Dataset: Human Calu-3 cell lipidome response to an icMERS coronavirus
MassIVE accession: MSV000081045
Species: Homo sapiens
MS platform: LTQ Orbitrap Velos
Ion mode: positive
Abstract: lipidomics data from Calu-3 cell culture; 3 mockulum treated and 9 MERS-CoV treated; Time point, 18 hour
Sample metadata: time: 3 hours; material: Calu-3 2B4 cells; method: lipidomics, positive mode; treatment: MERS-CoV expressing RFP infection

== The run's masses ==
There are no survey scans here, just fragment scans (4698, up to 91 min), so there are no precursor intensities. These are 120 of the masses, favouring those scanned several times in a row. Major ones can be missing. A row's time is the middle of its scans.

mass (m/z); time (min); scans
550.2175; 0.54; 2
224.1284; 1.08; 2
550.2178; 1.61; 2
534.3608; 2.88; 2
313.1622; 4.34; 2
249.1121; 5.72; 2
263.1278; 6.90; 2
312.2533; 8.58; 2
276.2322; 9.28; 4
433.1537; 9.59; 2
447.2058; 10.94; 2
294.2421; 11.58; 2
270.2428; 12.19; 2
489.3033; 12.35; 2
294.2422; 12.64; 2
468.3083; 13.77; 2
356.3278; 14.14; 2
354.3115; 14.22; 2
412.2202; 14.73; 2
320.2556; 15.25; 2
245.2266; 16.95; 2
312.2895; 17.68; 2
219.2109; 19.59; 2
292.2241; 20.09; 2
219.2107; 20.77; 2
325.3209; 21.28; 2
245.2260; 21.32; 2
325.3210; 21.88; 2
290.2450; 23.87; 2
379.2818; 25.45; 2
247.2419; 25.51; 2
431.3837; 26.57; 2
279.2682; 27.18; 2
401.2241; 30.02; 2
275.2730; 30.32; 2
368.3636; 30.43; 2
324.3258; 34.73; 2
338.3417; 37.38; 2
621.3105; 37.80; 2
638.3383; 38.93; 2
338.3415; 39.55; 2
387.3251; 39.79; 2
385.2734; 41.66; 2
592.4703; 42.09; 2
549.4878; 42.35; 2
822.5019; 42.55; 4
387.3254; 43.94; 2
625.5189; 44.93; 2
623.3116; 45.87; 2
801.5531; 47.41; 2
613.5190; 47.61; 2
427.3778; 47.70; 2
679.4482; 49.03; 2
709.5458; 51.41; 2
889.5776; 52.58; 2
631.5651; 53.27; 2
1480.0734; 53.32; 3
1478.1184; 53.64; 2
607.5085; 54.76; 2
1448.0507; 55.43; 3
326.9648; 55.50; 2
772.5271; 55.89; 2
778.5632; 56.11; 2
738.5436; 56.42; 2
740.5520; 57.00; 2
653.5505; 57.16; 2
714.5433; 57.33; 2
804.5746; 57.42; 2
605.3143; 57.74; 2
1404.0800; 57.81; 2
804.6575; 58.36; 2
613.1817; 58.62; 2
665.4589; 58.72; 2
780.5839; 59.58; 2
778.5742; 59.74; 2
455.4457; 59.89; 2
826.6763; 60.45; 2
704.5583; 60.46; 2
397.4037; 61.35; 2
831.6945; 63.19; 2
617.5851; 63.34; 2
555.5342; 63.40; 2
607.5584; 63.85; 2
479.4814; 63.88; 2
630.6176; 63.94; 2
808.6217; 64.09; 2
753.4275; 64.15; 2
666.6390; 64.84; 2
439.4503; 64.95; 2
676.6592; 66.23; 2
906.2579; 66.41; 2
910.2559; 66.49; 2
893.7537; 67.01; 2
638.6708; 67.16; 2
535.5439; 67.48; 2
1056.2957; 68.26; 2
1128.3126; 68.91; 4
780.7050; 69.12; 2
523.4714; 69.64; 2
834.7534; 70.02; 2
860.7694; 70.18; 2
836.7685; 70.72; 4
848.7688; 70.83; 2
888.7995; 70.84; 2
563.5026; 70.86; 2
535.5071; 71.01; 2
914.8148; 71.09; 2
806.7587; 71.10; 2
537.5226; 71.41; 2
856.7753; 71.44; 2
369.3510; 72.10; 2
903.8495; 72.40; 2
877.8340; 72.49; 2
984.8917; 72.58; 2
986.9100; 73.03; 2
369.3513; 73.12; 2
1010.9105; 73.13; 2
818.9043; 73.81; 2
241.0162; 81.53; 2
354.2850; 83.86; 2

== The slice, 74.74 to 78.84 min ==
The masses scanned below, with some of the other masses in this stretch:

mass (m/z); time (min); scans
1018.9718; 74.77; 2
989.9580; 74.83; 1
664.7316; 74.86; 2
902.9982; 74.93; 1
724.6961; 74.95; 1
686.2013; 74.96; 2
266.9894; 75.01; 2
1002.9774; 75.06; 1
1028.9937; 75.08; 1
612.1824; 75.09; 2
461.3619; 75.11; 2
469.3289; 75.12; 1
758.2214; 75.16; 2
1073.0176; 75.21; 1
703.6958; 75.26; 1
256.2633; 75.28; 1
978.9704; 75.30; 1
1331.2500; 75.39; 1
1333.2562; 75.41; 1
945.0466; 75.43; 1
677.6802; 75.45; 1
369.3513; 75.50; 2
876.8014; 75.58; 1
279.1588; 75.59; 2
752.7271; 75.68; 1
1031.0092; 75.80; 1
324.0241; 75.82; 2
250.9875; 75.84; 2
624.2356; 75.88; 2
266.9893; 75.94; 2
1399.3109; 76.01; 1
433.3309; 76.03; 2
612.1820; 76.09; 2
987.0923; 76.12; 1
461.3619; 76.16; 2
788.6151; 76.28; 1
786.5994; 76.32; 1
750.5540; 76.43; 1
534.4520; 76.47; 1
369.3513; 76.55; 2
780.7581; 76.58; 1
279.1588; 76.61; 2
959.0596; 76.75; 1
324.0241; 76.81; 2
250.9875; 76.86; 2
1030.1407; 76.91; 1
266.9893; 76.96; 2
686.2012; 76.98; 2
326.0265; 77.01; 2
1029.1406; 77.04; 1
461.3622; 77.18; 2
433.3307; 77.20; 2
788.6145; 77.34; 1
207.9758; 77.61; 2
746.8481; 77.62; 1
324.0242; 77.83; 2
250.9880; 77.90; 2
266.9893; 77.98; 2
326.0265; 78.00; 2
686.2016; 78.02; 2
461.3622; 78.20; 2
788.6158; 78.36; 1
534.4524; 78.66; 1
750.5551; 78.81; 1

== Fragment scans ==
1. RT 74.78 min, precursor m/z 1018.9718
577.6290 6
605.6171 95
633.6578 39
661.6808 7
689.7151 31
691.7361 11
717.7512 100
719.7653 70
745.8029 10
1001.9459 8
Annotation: Best ion formula, uncertain: C65H128NO6+.
Assigned peaks: m/z 577.6290 C40H81O+ | m/z 689.7151 C47H93O2+ | m/z 717.7512 C49H97O2+ | m/z 719.7653 C49H99O2+ | m/z 1001.9459 C65H125O6+ (NH3 lost)

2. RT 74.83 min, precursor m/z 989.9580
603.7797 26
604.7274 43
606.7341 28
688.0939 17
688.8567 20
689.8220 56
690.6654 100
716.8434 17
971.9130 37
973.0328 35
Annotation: Best ion formula, uncertain: C63H125N2O5+. This ion alone may not settle the call.

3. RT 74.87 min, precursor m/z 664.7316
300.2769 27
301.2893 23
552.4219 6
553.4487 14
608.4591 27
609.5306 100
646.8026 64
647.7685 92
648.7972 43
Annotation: Reads as inorganic or metal-containing ion.

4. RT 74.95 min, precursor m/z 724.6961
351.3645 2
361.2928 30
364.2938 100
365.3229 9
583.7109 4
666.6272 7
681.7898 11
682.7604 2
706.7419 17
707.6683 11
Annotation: Best ion formula, uncertain: C49H90NO2+. Much of the strong signal is not assigned to this ion.

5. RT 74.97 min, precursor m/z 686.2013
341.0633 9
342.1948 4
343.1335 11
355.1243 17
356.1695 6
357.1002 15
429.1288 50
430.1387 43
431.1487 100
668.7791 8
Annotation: Reads as siloxane background ion. This scan alone may not settle the call.

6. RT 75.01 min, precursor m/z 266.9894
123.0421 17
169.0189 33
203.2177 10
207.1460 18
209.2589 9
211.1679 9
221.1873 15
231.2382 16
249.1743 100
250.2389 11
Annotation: Reads as inorganic or metal-containing ion. This scan alone may not settle the call.

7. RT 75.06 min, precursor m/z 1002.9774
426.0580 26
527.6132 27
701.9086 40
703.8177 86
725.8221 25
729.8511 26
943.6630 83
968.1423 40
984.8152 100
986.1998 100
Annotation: Best ion formula, uncertain: C65H128NO5+. This scan alone may not settle the call.

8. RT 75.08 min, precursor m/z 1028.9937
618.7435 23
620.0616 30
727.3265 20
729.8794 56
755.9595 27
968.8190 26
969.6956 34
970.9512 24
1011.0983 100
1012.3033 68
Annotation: Best ion formula, uncertain: C67H130NO5+. This scan alone may not settle the call.

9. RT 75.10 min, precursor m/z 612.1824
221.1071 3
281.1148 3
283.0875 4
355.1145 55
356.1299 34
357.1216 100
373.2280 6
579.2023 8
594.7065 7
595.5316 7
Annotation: Reads as siloxane background ion. This scan alone may not settle the call.

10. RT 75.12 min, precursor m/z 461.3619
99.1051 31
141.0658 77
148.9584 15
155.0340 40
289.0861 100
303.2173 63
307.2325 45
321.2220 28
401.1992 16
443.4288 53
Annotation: Best ion formula, uncertain: C29H49O4+. This scan alone may not settle the call. Much of the strong signal is not assigned to this ion.

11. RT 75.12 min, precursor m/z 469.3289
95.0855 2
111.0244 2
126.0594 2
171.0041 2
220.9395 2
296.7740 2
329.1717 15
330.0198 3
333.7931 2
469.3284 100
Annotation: Best ion formula, uncertain: C28H46NaO4+.

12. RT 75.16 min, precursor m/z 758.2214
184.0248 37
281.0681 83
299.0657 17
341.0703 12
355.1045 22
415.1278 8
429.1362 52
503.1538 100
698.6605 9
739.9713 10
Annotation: Reads as siloxane background ion. This scan alone may not settle the call.

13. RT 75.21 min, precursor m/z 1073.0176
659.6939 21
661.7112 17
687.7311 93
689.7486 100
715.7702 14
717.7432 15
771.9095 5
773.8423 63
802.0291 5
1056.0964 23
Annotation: Best ion formula, uncertain: C69H134NO6+. This scan alone may not settle the call.

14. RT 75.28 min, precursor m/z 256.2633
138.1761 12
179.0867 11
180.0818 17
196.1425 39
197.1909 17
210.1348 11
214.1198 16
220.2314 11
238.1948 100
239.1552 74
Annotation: Best ion formula, uncertain: C16H34NO+. Much of the strong signal is not assigned to this ion.

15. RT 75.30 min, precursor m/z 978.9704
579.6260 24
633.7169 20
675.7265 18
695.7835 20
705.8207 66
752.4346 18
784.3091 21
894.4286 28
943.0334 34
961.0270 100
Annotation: Best ion formula, uncertain: C63H126NO5+. The selected precursor is its M+2 isotope peak.

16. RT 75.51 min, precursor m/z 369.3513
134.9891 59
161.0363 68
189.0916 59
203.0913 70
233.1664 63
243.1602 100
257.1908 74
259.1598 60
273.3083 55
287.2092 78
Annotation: The ion is C27H45+. This scan alone may not settle the call. Much of the strong signal is not assigned to this ion.

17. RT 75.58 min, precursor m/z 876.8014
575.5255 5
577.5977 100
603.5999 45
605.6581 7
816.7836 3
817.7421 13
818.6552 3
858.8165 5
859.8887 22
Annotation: Best ion formula, uncertain: C55H106NO6+.

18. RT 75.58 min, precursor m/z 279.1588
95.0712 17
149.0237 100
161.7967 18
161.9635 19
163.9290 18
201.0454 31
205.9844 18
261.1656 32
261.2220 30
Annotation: Likely formula C16H22O4 ([M+H]+, ion C16H23O4+).

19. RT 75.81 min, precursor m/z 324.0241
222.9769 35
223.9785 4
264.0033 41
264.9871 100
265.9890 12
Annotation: Tentative formulas, best first: C8H16KNO8P+ 0.57. The first would be C8H16NO8P as [M+K]+. Assuming C8H16KNO8P+: peaks explained: 264.9871 C6H11KO7P+, 264.0033 C6H12KNO6P+, 222.9769 C4H9KO6P+. Precursor loses C2H4O2 to 264.0033.

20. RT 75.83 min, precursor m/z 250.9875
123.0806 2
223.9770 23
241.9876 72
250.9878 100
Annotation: Reads as inorganic or metal-containing ion.

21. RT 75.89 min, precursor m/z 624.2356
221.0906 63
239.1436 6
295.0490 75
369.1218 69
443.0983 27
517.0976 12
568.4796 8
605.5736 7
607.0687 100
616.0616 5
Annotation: Reads as siloxane background ion. This scan alone may not settle the call.

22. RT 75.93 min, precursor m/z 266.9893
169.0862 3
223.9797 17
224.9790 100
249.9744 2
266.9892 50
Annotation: Reads as inorganic or metal-containing ion.

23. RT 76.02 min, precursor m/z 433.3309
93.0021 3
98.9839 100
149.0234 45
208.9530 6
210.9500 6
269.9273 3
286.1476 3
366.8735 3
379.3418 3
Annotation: Best ion formula, uncertain: C27H45O4+. Much of the strong signal is not assigned to this ion.

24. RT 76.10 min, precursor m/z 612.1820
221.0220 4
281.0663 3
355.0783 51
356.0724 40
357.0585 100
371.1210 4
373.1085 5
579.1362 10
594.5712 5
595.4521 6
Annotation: Tentative formulas, best first: C29H30N3O12+ 0.14.

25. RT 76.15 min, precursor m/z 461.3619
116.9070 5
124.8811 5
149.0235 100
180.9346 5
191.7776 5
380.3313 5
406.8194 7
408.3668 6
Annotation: Best ion formula, uncertain: C29H49O4+. Class: Benzene and substituted derivatives.
Chance of each structure for C29H48O4 [M+H]+: 0.17 1-O-decyl 2-O-undecyl benzene-1,2-dicarboxylate, CCCCCCCCCCCOC(=O)c1ccccc1C(=O)OCCCCCCCCCC | 0.06 1-O-decyl 2-O-(9-methyldecyl) benzene-1,2-dicarboxylate, CCCCCCCCCCOC(=O)c1ccccc1C(=O)OCCCCCCCCC(C)C | 0.04 1-O-hexadecyl 2-O-(3-methylbutyl) benzene-1,2-dicarboxylate, CCCCCCCCCCCCCCCCOC(=O)c1ccccc1C(=O)OCCC(C)C | 0.04 2-O-(8-methylnonyl) 1-O-undecyl benzene-1,2-dicarboxylate, CCCCCCCCCCCOC(=O)c1ccccc1C(=O)OCCCCCCCC(C)C | 0.04 2-O-hexan-3-yl 1-O-pentadecyl benzene-1,2-dicarboxylate, CCCCCCCCCCCCCCCOC(=O)c1ccccc1C(=O)OC(CC)CCC | 0.65 none of these
Assigned peaks: m/z 149.0235 C8H5O3+

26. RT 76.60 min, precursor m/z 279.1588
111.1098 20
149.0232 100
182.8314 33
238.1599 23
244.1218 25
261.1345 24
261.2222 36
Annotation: Likely formula C16H22O4 ([M+H]+, ion C16H23O4+).

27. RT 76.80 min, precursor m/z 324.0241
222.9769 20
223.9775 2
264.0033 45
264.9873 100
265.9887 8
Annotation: Tentative formulas, best first: C11H12NNaO7P+ 0.22; C6H16NO10P2+ 0.08. Precursor loses C2H4O2 to 264.0033.

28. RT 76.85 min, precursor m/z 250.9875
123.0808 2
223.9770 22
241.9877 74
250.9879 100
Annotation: Reads as inorganic or metal-containing ion.

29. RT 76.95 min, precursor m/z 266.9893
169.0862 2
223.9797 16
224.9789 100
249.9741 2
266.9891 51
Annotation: Reads as inorganic or metal-containing ion.

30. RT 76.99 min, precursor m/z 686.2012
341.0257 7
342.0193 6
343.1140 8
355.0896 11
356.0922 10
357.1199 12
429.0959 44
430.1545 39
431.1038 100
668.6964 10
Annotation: Reads as siloxane background ion. This scan alone may not settle the call.

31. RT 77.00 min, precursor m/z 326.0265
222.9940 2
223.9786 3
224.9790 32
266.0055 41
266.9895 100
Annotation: Tentative formulas, best first: C12H12N3O4S2+ 0.69. The first would be C12H11N3O4S2 as [M+H]+. Assuming C12H12N3O4S2+: assigned ions: 266.9895 C10H7N2O3S2+, 266.0055 C10H8N3O2S2+, 224.9790 C8H5N2O2S2+. Precursor loses C2H4O2 to 266.0055.

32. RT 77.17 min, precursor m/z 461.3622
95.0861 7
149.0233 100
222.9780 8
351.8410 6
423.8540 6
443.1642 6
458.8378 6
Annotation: Best ion formula, uncertain: C29H49O4+.
Chance of each structure for C29H48O4 [M+H]+: 0.17 1-O-decyl 2-O-undecyl benzene-1,2-dicarboxylate, CCCCCCCCCCCOC(=O)c1ccccc1C(=O)OCCCCCCCCCC | 0.07 1-O-decyl 2-O-(9-methyldecyl) benzene-1,2-dicarboxylate, CCCCCCCCCCOC(=O)c1ccccc1C(=O)OCCCCCCCCC(C)C | 0.06 1-O-hexadecyl 2-O-(3-methylbutyl) benzene-1,2-dicarboxylate, CCCCCCCCCCCCCCCCOC(=O)c1ccccc1C(=O)OCCC(C)C | 0.05 CCCCCCCCCCCCCCOC(=O)c1ccccc1C(=O)OC(C)CCC(C)C | 0.05 2-O-(8-methylnonyl) 1-O-undecyl benzene-1,2-dicarboxylate, CCCCCCCCCCCOC(=O)c1ccccc1C(=O)OCCCCCCCC(C)C | 0.60 none of these
Assigned peaks: m/z 95.0861 C7H11+ | m/z 149.0233 C8H5O3+

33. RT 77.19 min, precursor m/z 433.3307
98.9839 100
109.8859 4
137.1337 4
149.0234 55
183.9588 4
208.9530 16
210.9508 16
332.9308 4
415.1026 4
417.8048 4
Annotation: Best ion formula, uncertain: C27H45O4+. Much of the strong signal is not assigned to this ion.

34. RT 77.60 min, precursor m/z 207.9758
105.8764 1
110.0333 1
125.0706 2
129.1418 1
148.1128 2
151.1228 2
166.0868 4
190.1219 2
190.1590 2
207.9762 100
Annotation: No confident match or formula.

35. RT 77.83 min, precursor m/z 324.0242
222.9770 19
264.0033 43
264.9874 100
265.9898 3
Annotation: Tentative formulas, best first: C8H16KNO8P+ 0.43. Precursor loses C2H4O2 to 264.0033.

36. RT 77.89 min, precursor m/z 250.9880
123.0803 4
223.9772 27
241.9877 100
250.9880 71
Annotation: Reads as inorganic or metal-containing ion.

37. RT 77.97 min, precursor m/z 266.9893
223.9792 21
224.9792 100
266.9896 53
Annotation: Reads as inorganic or metal-containing ion.

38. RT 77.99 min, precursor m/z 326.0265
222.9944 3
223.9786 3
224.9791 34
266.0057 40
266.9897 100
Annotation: Tentative formulas, best first: C12H12N3O4S2+ 0.79. The first would be C12H11N3O4S2 as [M+H]+. Assuming C12H12N3O4S2+: assigned ions: 266.9897 C10H7N2O3S2+, 266.0057 C10H8N3O2S2+, 224.9791 C8H5N2O2S2+. Precursor loses C2H4O2 to 266.0057.

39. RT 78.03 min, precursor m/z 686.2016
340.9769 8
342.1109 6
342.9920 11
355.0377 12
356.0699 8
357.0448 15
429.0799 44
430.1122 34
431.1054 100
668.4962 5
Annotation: Reads as siloxane background ion. This scan alone may not settle the call.

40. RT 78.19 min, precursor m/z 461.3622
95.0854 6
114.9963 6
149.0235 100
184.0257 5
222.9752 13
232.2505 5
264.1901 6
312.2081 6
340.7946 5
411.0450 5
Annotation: Best ion formula, uncertain: C29H49O4+.
Chance of each structure for C29H48O4 [M+H]+: 0.13 1-O-decyl 2-O-undecyl benzene-1,2-dicarboxylate, CCCCCCCCCCCOC(=O)c1ccccc1C(=O)OCCCCCCCCCC | 0.06 1-O-decyl 2-O-(9-methyldecyl) benzene-1,2-dicarboxylate, CCCCCCCCCCOC(=O)c1ccccc1C(=O)OCCCCCCCCC(C)C | 0.04 2-O-(8-methylnonyl) 1-O-undecyl benzene-1,2-dicarboxylate, CCCCCCCCCCCOC(=O)c1ccccc1C(=O)OCCCCCCCC(C)C | 0.04 1-O-hexadecyl 2-O-(3-methylbutyl) benzene-1,2-dicarboxylate, CCCCCCCCCCCCCCCCOC(=O)c1ccccc1C(=O)OCCC(C)C | 0.03 CCCCCCCCCCCCCCOC(=O)c1ccccc1C(=O)OC(C)CCC(C)C | 0.70 none of these
Assigned peaks: m/z 95.0854 C7H11+ | m/z 149.0235 C8H5O3+

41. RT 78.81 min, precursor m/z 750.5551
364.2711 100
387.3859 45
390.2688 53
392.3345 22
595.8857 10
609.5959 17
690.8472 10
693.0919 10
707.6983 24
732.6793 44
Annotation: Tentative formulas, best first: C40H82NO7P2+ 0.19.

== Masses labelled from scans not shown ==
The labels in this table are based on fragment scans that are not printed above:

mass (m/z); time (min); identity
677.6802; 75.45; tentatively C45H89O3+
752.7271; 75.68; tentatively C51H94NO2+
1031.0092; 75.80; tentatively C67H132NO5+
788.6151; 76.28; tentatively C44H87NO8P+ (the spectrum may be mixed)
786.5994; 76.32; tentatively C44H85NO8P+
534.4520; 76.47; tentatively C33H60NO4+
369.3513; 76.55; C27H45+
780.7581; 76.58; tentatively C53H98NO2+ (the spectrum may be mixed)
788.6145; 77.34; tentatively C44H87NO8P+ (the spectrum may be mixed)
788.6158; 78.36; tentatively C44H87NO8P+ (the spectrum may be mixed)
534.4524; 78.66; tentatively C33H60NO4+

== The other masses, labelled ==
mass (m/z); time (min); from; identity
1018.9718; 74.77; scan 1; tentatively C65H128NO6+
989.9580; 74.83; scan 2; tentatively C63H125N2O5+
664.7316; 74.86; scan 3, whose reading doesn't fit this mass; unassigned
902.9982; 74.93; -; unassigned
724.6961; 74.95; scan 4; tentatively C49H90NO2+ (the spectrum may be mixed)
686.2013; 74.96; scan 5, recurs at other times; probably a siloxane background ion (perhaps background, or a peak's tail)
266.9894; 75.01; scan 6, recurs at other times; probably an inorganic or metal-containing ion (perhaps background, or a peak's tail)
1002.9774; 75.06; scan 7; tentatively C65H128NO5+
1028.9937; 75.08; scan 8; tentatively C67H130NO5+
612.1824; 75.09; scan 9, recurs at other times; probably a siloxane background ion (perhaps background, or a peak's tail)
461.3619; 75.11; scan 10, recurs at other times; tentatively C29H49O4+ (the spectrum may be mixed) (perhaps background, or a peak's tail)
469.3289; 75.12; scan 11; tentatively C28H46NaO4+
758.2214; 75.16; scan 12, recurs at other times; probably a siloxane background ion (perhaps background, or a peak's tail)
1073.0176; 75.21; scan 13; tentatively C69H134NO6+
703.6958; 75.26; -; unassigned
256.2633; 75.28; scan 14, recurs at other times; tentatively C16H34NO+ (the spectrum may be mixed) (perhaps background, or a peak's tail)
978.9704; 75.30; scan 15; perhaps an isotope peak of C63H126NO5+
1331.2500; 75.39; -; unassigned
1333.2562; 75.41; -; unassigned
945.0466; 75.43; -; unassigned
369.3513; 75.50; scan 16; probably C27H45+ (the spectrum may be mixed)
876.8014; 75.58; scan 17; tentatively C55H106NO6+
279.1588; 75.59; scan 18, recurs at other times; probably C16H22O4 [M+H]+ (perhaps background, or a peak's tail)
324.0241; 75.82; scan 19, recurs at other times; unassigned (perhaps background, or a peak's tail)
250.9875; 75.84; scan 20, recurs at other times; probably an inorganic or metal-containing ion (perhaps background, or a peak's tail)
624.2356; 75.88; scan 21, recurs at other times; probably a siloxane background ion (perhaps background, or a peak's tail)
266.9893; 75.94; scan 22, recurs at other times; probably an inorganic or metal-containing ion (perhaps background, or a peak's tail)
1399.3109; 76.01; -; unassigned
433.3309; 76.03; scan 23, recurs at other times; tentatively C27H45O4+ (the spectrum may be mixed) (perhaps background, or a peak's tail)
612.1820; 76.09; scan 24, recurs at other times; unassigned (perhaps background, or a peak's tail)
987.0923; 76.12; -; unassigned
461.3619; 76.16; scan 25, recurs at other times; tentatively C29H49O4+ (perhaps background, or a peak's tail)
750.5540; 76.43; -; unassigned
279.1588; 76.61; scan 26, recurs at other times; probably C16H22O4 [M+H]+ (perhaps background, or a peak's tail)
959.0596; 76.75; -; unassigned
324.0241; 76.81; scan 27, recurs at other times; unassigned (perhaps background, or a peak's tail)
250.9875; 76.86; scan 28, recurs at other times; probably an inorganic or metal-containing ion (perhaps background, or a peak's tail)
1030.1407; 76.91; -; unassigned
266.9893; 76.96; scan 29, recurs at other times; probably an inorganic or metal-containing ion (perhaps background, or a peak's tail)
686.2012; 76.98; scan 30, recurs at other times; probably a siloxane background ion (perhaps background, or a peak's tail)
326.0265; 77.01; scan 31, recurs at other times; unassigned (perhaps background, or a peak's tail)
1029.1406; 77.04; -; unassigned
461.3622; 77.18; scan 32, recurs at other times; tentatively C29H49O4+ (perhaps background, or a peak's tail)
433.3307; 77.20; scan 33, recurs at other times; tentatively C27H45O4+ (the spectrum may be mixed) (perhaps background, or a peak's tail)
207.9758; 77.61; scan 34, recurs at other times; unassigned (perhaps background, or a peak's tail)
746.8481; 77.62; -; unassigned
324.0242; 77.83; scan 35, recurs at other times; unassigned (perhaps background, or a peak's tail)
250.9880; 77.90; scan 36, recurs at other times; probably an inorganic or metal-containing ion (perhaps background, or a peak's tail)
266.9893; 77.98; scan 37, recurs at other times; probably an inorganic or metal-containing ion (perhaps background, or a peak's tail)
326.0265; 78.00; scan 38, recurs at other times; unassigned (perhaps background, or a peak's tail)
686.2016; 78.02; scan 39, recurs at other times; probably a siloxane background ion (perhaps background, or a peak's tail)
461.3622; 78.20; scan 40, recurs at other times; tentatively C29H49O4+ (perhaps background, or a peak's tail)
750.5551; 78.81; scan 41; unassigned